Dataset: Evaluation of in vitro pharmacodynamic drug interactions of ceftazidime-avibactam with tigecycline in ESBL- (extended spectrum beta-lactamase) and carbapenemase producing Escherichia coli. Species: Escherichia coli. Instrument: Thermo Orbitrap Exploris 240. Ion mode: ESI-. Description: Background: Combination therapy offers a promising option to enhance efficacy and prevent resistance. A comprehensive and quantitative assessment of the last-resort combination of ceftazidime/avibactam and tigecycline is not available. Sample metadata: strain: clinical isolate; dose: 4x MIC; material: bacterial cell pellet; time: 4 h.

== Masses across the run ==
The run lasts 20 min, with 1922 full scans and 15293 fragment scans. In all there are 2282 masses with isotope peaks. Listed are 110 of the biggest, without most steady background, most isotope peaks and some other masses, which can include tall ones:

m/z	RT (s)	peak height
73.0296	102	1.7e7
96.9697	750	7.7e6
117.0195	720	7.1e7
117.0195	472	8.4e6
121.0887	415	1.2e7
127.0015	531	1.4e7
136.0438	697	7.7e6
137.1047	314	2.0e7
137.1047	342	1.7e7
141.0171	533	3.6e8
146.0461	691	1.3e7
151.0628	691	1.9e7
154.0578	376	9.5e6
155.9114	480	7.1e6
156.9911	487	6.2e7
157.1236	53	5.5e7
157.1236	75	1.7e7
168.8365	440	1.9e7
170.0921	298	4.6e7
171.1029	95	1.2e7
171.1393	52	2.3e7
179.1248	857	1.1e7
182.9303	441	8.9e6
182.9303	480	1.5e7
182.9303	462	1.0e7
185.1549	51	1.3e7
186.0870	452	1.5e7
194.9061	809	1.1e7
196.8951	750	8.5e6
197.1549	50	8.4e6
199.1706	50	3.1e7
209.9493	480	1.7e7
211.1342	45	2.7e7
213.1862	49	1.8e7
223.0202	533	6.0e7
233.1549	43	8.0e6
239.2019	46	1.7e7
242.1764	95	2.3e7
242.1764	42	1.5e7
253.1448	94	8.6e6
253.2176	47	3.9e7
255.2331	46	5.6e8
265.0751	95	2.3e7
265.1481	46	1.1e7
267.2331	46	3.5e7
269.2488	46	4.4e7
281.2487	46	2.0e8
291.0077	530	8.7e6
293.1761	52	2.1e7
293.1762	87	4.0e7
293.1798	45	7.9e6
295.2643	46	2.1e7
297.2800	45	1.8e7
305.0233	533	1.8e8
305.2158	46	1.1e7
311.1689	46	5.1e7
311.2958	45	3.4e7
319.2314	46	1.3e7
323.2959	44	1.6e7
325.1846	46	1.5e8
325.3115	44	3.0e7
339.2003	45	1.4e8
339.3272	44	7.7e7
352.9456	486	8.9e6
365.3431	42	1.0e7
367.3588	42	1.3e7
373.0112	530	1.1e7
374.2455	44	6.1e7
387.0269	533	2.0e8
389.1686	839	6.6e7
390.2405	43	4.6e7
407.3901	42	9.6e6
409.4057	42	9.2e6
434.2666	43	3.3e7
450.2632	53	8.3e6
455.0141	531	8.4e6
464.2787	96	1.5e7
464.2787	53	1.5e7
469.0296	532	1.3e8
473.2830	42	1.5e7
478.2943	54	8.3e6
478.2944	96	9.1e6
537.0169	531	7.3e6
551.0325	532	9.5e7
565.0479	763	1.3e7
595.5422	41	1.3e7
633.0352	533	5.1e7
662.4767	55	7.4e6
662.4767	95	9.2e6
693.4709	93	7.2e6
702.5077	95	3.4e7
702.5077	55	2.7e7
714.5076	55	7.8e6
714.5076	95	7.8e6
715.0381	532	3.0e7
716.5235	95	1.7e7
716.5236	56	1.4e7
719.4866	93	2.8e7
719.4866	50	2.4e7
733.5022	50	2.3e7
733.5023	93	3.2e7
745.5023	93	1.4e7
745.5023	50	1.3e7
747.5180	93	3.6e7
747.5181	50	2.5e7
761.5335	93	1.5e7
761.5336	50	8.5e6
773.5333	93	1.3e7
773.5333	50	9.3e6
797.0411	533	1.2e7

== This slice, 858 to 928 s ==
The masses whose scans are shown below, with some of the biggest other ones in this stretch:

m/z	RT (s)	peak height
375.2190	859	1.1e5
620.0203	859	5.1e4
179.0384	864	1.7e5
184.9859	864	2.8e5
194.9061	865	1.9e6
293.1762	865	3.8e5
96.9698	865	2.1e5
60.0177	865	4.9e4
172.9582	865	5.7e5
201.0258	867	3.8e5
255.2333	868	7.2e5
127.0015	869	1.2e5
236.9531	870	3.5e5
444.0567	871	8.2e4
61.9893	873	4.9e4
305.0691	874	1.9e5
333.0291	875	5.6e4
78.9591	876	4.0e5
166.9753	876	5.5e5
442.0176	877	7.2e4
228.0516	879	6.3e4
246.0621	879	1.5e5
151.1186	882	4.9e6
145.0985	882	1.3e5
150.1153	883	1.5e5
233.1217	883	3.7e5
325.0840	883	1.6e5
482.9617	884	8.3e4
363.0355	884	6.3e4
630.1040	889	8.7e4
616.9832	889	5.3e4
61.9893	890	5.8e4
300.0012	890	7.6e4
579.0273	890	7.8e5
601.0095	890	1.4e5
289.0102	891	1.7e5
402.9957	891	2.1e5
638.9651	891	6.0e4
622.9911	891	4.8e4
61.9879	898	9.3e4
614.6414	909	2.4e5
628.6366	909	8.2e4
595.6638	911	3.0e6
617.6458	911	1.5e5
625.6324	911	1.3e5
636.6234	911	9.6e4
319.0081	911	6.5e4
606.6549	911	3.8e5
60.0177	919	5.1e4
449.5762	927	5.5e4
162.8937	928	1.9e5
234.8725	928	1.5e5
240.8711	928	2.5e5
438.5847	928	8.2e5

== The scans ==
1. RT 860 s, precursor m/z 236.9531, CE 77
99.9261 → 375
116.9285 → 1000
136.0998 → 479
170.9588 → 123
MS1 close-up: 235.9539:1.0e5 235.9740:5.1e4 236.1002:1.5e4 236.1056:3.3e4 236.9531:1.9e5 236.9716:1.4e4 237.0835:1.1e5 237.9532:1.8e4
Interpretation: Likely inorganic or metal-containing ion. This scan alone may not settle the call. Confidence 0.78.

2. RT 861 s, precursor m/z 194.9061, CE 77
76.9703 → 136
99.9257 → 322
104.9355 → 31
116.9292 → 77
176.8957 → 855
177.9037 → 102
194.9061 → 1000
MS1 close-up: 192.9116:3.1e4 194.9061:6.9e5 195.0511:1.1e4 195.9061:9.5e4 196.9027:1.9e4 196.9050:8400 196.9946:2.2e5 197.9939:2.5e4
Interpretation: Likely inorganic or metal-containing ion. Confidence 0.80.

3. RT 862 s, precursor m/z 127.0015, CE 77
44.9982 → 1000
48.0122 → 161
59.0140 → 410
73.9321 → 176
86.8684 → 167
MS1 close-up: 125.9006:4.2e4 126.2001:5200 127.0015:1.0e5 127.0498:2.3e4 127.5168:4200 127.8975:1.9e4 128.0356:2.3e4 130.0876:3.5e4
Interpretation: Likely salt cluster ion: C3H4O4Na-. This scan alone may not settle the call. Confidence 0.95.

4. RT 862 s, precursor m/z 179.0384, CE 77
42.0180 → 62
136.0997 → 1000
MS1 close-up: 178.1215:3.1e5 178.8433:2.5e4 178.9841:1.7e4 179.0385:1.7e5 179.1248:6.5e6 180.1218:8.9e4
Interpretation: Tentative composition C6H11O4S-. This ion alone may not settle the call. Much of the strong signal is not assigned to this ion. The spectrum may be mixed.

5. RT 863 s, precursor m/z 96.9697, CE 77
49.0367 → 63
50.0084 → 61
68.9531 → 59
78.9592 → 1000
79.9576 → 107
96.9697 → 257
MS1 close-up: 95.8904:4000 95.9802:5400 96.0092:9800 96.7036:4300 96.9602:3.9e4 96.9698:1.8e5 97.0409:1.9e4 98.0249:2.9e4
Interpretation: Tentative composition CH2ClO3-. This scan alone may not settle the call. Confidence 0.90.
Ranked candidates for CH3ClO3 [M-H]-:
  0.22 chloromethanetriol, OC(O)(O)Cl
  0.78 not listed
Peak assignments:
  78.9592 CClO2- (loss of H2O)
  96.9697 CH2ClO3- (precursor)

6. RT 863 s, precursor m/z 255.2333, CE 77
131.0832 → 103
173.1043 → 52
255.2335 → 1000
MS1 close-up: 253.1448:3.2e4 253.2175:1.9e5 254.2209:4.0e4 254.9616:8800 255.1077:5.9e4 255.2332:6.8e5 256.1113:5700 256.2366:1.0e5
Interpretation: Tentative composition C16H31O2-.

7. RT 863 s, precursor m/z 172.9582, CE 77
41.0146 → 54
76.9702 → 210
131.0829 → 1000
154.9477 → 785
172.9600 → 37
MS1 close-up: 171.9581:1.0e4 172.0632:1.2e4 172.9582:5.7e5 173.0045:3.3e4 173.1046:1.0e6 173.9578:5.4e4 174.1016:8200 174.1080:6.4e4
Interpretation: Ion formula C2H5O5S2-; adduct and structure open. This scan alone may not settle the call. Much of the strong signal is not assigned to this ion. The spectrum may be mixed.

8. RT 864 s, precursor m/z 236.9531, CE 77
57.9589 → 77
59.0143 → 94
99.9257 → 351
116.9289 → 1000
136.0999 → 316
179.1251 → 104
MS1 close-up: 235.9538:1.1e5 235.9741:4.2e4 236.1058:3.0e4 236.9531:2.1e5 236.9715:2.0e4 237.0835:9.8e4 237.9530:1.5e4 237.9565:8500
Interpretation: Likely inorganic or metal-containing ion. This scan alone may not settle the call. Confidence 0.78.

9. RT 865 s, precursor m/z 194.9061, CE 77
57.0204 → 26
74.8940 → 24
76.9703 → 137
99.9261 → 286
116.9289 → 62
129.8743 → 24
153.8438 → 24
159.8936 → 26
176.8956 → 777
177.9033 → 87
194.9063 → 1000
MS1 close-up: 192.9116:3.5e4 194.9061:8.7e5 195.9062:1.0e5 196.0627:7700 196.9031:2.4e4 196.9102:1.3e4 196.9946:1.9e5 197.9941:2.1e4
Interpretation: Likely inorganic or metal-containing ion. Confidence 0.80.

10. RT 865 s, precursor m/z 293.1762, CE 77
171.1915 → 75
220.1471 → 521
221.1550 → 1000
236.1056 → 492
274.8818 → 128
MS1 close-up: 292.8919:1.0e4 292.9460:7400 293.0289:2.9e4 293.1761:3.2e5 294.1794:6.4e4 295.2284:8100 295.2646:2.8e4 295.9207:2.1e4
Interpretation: Candidate ion formulas, none certain: C17H25O4-, score 0.84. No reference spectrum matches.

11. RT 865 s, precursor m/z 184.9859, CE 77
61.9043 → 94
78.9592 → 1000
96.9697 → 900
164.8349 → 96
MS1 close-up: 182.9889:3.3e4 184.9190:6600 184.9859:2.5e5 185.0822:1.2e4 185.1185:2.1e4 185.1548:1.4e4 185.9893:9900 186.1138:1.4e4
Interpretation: [M-H]- of C3H7O7P; a weak lead is 3-phosphoglyceric acid, O=C(O)C(O)COP(=O)(O)O or something close to it. Confidence 0.59.
Ranked candidates for C3H7O7P [M-H]-:
  0.41 3-phosphoglyceric acid, O=C(O)C(O)COP(=O)(O)O
  0.27 2-phosphoglyceric acid, O=C(O)C(CO)OP(=O)(O)O
  0.32 not listed
Peak assignments:
  78.9592 O3P-
  96.9697 H2O4P- (loss of C3H4O3)

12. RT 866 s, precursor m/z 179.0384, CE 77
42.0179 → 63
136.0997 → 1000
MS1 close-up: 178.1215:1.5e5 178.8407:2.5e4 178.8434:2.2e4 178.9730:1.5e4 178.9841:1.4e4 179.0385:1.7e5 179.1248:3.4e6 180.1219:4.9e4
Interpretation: Tentative composition C6H11O4S-. This ion alone may not settle the call. Much of the strong signal is not assigned to this ion. The spectrum may be mixed.

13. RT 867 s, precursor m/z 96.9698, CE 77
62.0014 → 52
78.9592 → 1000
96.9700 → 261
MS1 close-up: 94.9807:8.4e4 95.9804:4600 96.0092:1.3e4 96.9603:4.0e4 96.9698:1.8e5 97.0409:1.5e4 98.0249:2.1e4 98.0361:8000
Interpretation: Tentative composition CH2ClO3-. This scan alone may not settle the call. Confidence 0.89.
Ranked candidates for CH3ClO3 [M-H]-:
  0.21 chloromethanetriol, OC(O)(O)Cl
  0.79 not listed
Peak assignments:
  78.9592 CClO2- (loss of H2O)
  96.9700 CH2ClO3- (precursor)

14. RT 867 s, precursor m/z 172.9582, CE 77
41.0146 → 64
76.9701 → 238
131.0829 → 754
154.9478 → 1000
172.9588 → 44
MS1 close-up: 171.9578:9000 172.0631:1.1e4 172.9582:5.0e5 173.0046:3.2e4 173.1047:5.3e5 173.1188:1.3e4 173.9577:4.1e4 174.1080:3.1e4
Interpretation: Ion formula C2H5O5S2-; adduct and structure open. This scan alone may not settle the call. Confidence 0.92. The spectrum may be mixed.
Peak assignments:
  76.9701 CHO2S- (loss of CH4O3S)
  154.9478 C2H3O4S2- (loss of H2O)
  172.9588 C2H5O5S2- (precursor)

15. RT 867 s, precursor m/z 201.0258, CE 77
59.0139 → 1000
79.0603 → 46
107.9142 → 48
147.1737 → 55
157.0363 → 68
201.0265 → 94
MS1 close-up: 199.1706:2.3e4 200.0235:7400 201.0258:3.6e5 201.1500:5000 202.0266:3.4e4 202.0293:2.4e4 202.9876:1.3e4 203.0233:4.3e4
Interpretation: Candidate ion formulas, none certain: C5H13O4S2-, score 0.10. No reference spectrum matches.

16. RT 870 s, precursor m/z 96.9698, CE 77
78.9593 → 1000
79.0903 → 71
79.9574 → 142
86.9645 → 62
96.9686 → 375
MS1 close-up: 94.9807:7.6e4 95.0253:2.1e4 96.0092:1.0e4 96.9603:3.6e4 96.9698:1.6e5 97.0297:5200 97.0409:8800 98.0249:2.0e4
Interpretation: Tentative composition CH2ClO3-. This scan alone may not settle the call. Confidence 0.89.
Ranked candidates for CH3ClO3 [M-H]-:
  0.23 chloromethanetriol, OC(O)(O)Cl
  0.77 not listed
Peak assignments:
  78.9593 CClO2- (loss of H2O)

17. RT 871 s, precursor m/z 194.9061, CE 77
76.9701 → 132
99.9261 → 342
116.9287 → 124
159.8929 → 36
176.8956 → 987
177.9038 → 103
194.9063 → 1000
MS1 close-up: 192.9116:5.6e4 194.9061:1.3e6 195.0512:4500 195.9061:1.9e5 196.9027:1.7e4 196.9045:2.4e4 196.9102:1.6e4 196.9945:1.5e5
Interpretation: Likely inorganic or metal-containing ion. Confidence 0.80.

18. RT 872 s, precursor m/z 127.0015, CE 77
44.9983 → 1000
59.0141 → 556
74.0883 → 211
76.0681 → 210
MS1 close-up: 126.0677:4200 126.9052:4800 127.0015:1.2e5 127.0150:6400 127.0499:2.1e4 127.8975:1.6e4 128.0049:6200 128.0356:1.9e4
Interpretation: Likely salt cluster ion: C3H4O4Na-. This scan alone may not settle the call. Confidence 0.95.

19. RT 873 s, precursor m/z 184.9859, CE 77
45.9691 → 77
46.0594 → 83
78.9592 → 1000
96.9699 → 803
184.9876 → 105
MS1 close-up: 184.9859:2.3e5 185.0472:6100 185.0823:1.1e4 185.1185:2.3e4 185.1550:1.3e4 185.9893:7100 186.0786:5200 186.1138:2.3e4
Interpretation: [M-H]- of C3H7O7P; a weak lead is 2-phosphoglyceric acid, O=C(O)C(CO)OP(=O)(O)O or something close to it. Confidence 0.62.
Ranked candidates for C3H7O7P [M-H]-:
  0.41 2-phosphoglyceric acid, O=C(O)C(CO)OP(=O)(O)O
  0.29 3-phosphoglyceric acid, O=C(O)C(O)COP(=O)(O)O
  0.03 (1,2-dihydroxy-3-oxopropyl) dihydrogen phosphate, O=CC(O)C(O)OP(=O)(O)O
  0.27 not listed
Peak assignments:
  78.9592 O3P-
  96.9699 H2O4P- (loss of C3H4O3)
  184.9876 C3H6O7P- (precursor)

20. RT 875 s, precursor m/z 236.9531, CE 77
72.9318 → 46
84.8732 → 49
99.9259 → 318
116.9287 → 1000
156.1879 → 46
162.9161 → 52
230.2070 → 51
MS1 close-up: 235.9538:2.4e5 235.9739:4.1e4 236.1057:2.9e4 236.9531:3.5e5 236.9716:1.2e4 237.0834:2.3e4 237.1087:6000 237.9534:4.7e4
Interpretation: Likely inorganic or metal-containing ion. This scan alone may not settle the call. Confidence 0.78.

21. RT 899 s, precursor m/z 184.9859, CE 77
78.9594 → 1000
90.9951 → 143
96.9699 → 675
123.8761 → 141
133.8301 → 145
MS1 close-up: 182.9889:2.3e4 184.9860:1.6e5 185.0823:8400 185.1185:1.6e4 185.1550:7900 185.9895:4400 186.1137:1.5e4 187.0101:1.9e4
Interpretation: Likely formula C3H7O7P ([M-H]-, ion C3H6O7P-). Confidence 0.98.
Peak assignments:
  78.9594 O3P-
  96.9699 H2O4P- (loss of C3H4O3)

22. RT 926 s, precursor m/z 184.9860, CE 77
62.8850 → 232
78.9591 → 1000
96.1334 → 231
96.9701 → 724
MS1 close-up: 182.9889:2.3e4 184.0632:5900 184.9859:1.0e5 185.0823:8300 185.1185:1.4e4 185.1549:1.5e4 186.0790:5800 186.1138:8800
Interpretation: [M-H]- of C3H7O7P; a weak lead is 2-phosphoglyceric acid, O=C(O)C(CO)OP(=O)(O)O or something close to it. Confidence 0.59.
Ranked candidates for C3H7O7P [M-H]-:
  0.26 2-phosphoglyceric acid, O=C(O)C(CO)OP(=O)(O)O
  0.25 3-phosphoglyceric acid, O=C(O)C(O)COP(=O)(O)O
  0.07 phosphono 2,3-dihydroxypropanoate, O=C(OP(=O)(O)O)C(O)CO
  0.42 not listed
Peak assignments:
  78.9591 O3P-
  96.9701 H2O4P- (loss of C3H4O3)

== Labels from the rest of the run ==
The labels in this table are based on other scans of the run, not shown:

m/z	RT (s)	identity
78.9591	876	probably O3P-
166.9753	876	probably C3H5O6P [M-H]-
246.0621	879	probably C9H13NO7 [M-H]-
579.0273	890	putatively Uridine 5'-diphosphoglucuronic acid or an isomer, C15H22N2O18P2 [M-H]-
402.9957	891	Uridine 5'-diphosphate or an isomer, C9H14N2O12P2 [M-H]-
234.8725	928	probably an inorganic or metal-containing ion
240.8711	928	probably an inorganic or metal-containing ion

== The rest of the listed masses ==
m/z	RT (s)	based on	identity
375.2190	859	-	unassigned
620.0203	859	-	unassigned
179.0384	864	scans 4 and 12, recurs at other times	tentatively C6H11O4S- (the spectrum may be mixed) (perhaps background, or a peak's tail)
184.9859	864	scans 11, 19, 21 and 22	tentatively 3-phosphoglyceric acid or an isomer, C3H7O7P [M-H]-
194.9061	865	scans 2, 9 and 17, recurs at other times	probably an inorganic or metal-containing ion (perhaps background, or a peak's tail)
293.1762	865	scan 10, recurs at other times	unassigned (perhaps background, or a peak's tail)
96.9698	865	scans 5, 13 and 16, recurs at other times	tentatively CH2ClO3- (perhaps background, or a peak's tail)
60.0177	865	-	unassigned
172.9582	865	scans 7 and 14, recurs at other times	probably C2H5O5S2- (the spectrum may be mixed) (perhaps background, or a peak's tail)
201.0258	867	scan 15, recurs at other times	unassigned (perhaps background, or a peak's tail)
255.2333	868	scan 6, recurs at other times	tentatively C16H31O2- (perhaps background, or a peak's tail)
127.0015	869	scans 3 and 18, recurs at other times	probably a salt cluster ion (perhaps background, or a peak's tail)
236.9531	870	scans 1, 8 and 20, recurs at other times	probably an inorganic or metal-containing ion (perhaps background, or a peak's tail)
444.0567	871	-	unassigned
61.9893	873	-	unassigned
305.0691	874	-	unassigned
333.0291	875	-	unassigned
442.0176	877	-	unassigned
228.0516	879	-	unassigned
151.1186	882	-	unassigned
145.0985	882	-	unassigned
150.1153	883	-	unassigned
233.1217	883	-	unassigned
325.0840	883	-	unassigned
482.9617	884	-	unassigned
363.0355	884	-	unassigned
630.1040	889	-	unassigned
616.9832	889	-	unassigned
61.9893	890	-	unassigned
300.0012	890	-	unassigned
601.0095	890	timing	probably [M+Na-2H]- of the molecule that gives 579.0273 (putatively Uridine 5'-diphosphoglucuronic acid or an isomer)
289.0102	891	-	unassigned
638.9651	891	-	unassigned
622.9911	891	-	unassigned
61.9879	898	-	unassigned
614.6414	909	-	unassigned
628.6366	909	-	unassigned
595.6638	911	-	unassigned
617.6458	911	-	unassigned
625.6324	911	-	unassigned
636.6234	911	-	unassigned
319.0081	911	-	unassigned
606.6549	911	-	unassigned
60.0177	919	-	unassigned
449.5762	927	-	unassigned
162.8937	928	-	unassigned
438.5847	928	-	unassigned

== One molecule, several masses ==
- At 890 s, 2 masses probably come from one molecule, putatively Uridine 5'-diphosphoglucuronic acid or an isomer (C15H22N2O18P2): 579.0273 [M-H]- and 601.0095 [M+Na-2H]-.